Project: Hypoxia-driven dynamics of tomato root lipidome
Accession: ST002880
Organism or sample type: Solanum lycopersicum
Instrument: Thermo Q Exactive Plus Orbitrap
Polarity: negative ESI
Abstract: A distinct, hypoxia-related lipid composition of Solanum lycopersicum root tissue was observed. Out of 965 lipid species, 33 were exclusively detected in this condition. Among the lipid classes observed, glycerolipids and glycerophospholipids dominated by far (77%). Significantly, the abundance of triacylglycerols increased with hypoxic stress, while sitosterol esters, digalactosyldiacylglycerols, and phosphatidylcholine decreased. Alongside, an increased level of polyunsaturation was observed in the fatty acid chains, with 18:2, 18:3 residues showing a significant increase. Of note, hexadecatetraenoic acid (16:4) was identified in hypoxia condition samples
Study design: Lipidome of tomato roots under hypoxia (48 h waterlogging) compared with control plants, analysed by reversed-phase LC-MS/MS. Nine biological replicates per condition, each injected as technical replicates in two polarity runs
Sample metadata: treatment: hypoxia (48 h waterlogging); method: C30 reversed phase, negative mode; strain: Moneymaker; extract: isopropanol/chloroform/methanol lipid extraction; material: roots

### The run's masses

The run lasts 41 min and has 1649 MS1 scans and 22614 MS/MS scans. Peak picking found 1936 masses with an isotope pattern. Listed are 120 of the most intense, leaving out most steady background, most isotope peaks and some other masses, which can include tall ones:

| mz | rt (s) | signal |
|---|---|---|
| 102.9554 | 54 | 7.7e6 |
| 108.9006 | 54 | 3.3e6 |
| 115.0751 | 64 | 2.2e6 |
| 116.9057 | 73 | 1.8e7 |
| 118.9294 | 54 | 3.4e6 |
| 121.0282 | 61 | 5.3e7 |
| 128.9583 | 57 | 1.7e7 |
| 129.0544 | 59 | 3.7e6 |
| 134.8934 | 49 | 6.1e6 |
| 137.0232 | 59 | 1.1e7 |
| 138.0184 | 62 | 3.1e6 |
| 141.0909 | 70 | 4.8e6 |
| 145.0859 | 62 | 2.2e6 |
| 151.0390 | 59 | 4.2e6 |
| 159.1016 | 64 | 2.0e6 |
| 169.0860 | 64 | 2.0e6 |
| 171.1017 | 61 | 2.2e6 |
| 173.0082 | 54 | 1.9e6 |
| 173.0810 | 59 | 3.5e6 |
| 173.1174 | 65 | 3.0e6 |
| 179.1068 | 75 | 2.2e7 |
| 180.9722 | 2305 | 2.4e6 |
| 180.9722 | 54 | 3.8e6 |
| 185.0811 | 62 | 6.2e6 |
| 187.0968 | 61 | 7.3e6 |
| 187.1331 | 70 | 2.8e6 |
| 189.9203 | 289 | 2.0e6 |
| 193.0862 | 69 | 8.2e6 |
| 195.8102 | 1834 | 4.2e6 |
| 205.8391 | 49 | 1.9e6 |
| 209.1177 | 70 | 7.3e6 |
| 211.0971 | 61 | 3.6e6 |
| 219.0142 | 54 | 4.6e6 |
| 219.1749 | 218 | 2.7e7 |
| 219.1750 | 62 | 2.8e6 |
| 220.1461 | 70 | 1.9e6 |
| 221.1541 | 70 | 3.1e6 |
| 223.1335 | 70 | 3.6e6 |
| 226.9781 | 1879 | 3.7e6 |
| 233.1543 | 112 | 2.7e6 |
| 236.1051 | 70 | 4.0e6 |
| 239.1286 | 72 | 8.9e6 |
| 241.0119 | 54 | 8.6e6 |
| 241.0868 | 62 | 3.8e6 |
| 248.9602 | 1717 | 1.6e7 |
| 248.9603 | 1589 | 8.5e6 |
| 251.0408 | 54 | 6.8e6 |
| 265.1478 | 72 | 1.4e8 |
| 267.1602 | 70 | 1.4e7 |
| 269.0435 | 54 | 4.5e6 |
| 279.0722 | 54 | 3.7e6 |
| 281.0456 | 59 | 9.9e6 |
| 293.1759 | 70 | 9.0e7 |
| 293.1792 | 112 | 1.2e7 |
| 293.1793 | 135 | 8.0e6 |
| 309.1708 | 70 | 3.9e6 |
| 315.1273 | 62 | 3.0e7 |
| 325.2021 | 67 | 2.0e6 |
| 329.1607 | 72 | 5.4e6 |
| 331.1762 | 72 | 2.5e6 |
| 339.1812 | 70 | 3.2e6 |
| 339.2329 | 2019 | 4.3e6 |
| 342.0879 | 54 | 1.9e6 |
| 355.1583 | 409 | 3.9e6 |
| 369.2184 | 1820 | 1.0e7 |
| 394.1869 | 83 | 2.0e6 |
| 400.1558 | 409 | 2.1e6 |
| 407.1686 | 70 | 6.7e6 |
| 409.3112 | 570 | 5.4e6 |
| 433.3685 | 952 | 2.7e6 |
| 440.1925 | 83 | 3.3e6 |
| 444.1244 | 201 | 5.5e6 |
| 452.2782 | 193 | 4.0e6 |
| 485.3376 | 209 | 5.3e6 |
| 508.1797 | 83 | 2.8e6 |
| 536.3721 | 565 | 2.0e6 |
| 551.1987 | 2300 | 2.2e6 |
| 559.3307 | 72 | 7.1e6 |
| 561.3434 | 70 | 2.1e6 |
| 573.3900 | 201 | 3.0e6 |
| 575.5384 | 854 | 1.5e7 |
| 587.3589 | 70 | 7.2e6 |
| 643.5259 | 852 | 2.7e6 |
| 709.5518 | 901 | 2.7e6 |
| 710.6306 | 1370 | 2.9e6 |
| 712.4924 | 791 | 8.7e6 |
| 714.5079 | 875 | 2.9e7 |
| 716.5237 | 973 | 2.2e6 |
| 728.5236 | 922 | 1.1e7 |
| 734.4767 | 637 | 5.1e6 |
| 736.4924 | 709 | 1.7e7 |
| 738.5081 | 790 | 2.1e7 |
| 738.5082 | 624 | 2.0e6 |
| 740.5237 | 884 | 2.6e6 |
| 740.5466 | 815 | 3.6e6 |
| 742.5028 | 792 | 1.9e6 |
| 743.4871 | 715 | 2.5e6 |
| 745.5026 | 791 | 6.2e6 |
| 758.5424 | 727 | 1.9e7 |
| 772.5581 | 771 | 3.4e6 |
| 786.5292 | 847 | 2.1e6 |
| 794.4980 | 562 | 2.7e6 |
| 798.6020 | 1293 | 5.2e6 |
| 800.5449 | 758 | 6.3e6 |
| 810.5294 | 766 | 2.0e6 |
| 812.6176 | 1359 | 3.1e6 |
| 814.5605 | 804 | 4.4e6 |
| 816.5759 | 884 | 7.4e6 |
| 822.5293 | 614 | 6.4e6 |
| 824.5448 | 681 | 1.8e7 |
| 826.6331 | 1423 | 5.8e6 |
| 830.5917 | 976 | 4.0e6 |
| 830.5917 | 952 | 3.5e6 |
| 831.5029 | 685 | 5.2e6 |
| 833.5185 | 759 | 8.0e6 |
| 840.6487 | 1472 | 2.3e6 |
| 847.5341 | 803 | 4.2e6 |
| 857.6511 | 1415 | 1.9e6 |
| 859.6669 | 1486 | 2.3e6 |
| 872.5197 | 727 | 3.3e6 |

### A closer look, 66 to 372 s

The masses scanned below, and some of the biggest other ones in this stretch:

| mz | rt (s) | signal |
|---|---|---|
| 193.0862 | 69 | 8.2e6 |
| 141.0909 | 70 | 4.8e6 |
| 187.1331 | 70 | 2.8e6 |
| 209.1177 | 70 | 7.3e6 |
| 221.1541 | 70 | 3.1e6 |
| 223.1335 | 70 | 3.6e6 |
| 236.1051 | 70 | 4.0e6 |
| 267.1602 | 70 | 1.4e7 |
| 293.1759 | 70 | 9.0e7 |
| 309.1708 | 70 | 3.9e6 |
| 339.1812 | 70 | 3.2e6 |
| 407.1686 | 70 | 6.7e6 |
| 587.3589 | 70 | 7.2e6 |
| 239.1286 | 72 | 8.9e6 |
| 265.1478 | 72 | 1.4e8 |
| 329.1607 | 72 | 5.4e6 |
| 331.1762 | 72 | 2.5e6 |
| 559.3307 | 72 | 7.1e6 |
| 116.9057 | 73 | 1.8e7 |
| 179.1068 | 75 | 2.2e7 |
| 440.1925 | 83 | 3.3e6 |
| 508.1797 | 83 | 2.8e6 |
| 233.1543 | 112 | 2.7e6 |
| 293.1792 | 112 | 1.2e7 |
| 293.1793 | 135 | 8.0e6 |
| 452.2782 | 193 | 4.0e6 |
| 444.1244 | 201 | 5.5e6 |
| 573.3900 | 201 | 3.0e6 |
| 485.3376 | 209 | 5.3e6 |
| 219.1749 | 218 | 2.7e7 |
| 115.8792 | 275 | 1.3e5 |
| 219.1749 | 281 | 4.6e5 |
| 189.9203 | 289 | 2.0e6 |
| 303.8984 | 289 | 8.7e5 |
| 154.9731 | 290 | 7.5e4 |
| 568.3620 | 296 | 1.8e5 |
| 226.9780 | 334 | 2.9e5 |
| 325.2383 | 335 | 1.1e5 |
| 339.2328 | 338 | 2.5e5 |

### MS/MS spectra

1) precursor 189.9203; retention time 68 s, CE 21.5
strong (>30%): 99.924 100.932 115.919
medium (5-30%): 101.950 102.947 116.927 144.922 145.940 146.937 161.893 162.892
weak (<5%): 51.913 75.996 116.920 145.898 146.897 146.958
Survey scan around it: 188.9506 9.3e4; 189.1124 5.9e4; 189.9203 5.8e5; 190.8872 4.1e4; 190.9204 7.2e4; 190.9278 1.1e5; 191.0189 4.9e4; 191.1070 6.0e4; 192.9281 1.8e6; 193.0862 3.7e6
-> Likely inorganic or metal-containing ion.

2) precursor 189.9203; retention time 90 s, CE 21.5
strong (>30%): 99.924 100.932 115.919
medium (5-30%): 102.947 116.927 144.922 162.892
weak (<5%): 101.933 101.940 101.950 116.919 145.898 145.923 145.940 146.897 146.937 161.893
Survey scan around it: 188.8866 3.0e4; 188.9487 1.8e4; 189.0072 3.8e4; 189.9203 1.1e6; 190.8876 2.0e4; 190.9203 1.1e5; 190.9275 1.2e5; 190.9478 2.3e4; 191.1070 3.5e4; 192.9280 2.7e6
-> Likely inorganic or metal-containing ion.

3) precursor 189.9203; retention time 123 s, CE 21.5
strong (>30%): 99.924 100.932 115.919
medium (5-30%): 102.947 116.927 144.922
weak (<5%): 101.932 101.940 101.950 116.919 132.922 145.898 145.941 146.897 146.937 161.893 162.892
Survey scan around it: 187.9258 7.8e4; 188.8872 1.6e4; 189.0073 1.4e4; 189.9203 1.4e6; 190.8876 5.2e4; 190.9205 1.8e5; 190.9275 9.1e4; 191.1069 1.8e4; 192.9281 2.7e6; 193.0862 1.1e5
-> Likely inorganic or metal-containing ion.

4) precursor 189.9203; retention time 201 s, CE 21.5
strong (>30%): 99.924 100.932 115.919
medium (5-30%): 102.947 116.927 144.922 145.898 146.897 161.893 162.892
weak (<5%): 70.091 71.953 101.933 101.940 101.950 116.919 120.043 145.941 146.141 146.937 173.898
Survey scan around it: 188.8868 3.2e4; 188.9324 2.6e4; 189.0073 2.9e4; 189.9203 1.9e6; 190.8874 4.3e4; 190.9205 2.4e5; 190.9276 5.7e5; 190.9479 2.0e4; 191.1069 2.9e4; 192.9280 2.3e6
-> Likely inorganic or metal-containing ion.

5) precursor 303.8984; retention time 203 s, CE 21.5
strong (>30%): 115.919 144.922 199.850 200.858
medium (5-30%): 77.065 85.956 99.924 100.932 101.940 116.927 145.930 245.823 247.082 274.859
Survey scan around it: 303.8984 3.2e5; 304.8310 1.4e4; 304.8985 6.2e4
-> Likely inorganic or metal-containing ion.

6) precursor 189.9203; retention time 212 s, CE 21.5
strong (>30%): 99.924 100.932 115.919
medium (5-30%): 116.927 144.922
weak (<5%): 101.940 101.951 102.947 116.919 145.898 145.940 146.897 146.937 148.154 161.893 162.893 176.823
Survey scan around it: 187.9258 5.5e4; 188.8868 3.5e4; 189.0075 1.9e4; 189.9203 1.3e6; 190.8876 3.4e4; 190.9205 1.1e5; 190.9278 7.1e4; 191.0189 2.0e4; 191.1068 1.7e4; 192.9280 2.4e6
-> Likely inorganic or metal-containing ion.

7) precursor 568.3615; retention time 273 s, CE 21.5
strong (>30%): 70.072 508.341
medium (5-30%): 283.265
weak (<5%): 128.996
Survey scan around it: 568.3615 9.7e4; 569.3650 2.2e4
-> Composition C27H55NO9P-; not identified further.
Annotated peaks: m/z 508.341 C25H51NO7P- (loss of C2H4O2); m/z 283.265 C18H35O2-

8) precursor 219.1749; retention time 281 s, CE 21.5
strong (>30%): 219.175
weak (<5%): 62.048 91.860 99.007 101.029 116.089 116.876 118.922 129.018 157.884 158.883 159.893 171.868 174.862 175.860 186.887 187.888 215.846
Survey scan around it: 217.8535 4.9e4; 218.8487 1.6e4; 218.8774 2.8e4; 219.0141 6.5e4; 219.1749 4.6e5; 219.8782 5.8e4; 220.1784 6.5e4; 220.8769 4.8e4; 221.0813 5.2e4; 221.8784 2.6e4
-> Likely inorganic or metal-containing ion.

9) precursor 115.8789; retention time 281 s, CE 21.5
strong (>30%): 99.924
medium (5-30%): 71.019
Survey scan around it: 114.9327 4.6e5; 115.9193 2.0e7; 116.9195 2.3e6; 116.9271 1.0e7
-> Likely inorganic or metal-containing ion. This scan alone may not settle the call. The spectrum may be mixed.

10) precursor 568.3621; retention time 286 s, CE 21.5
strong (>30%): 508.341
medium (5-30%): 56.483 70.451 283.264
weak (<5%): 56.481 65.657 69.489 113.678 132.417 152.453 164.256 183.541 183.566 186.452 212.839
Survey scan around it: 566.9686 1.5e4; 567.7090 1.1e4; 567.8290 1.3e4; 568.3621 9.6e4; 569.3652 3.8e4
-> Composition C27H55NO9P-; not identified further. Likely class: Glycerophospholipids.
Annotated peaks: m/z 508.341 C25H51NO7P- (loss of C2H4O2); m/z 283.264 C18H35O2-

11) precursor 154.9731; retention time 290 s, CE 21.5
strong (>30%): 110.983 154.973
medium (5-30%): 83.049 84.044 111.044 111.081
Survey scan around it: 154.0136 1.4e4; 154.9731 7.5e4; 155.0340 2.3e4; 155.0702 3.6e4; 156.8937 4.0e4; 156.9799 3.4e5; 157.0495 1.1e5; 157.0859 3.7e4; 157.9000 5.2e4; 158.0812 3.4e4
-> Likely inorganic or metal-containing ion.

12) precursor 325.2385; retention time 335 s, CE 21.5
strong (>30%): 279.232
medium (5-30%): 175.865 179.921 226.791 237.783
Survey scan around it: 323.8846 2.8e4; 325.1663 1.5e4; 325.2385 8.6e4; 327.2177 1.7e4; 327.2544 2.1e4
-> Composition C19H33O4-; not identified further.
Annotated peaks: m/z 279.232 C18H31O2- (loss of CH2O2)

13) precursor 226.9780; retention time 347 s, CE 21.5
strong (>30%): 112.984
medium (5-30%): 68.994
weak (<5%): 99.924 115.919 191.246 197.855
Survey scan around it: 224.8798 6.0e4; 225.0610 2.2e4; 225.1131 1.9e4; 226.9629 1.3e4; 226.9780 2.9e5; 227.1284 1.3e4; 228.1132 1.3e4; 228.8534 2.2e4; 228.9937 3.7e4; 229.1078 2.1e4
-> Likely inorganic or metal-containing ion. This scan alone may not settle the call.

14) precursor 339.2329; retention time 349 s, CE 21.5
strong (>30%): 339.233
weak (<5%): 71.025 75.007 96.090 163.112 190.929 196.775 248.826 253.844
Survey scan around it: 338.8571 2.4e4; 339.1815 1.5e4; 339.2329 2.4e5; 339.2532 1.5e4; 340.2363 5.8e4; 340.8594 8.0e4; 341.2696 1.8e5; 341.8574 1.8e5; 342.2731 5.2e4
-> Composition C23H31O2-; not identified further. This scan alone may not settle the call.

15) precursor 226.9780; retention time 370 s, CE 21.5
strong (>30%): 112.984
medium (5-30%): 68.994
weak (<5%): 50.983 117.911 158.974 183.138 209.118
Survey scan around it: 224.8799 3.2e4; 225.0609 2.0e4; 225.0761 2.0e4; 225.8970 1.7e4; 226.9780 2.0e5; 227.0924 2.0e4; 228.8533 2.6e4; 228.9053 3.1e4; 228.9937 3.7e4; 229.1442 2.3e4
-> Likely inorganic or metal-containing ion. This scan alone may not settle the call.

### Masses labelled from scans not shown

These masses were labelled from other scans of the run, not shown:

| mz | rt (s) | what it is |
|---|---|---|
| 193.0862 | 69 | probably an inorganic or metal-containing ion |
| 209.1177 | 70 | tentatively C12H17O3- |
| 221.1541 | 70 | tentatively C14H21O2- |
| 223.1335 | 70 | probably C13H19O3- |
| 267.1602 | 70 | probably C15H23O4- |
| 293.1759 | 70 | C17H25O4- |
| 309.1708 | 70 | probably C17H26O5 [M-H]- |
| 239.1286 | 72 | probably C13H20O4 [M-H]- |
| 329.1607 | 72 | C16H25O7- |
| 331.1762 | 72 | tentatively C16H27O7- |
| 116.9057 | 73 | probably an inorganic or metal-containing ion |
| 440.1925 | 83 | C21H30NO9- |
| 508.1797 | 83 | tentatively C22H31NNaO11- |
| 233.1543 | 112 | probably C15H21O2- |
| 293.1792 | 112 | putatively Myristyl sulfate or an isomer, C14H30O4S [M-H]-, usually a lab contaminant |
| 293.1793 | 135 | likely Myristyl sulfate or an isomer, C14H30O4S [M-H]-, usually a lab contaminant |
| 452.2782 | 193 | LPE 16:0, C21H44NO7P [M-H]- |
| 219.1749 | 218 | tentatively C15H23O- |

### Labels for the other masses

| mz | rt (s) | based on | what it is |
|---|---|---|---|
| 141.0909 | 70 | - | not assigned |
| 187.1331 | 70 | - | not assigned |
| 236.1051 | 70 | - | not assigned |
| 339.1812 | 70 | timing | probably [M+HCOO]- of the molecule that gives 293.1759 (C17H26O4) |
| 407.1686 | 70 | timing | probably [M+CF3COO]- of the molecule that gives 293.1759 (C17H26O4) |
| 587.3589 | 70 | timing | probably [2M-H]- of the molecule that gives 293.1759 (C17H26O4) |
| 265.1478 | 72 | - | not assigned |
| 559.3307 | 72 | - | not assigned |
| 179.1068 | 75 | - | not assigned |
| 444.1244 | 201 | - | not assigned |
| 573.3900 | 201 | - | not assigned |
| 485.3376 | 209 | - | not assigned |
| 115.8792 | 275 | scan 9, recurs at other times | probably an inorganic or metal-containing ion (perhaps background, or a peak's tail) |
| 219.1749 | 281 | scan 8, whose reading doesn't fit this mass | not assigned |
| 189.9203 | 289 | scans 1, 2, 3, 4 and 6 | probably an inorganic or metal-containing ion |
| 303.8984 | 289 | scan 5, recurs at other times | probably an inorganic or metal-containing ion (perhaps background, or a peak's tail) |
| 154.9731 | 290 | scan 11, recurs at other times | probably an inorganic or metal-containing ion (perhaps background, or a peak's tail) |
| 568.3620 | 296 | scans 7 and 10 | C27H55NO9P- |
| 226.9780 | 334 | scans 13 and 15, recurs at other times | probably an inorganic or metal-containing ion (perhaps background, or a peak's tail) |
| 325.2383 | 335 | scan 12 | C19H33O4- |
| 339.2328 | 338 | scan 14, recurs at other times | probably C23H31O2- (perhaps background, or a peak's tail) |

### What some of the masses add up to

- At 70 s, 4 masses probably come from one molecule, C17H26O4: 293.1759 [M-H]-, 339.1812 [M+HCOO]-, 407.1686 [M+CF3COO]- and 587.3589 [2M-H]-.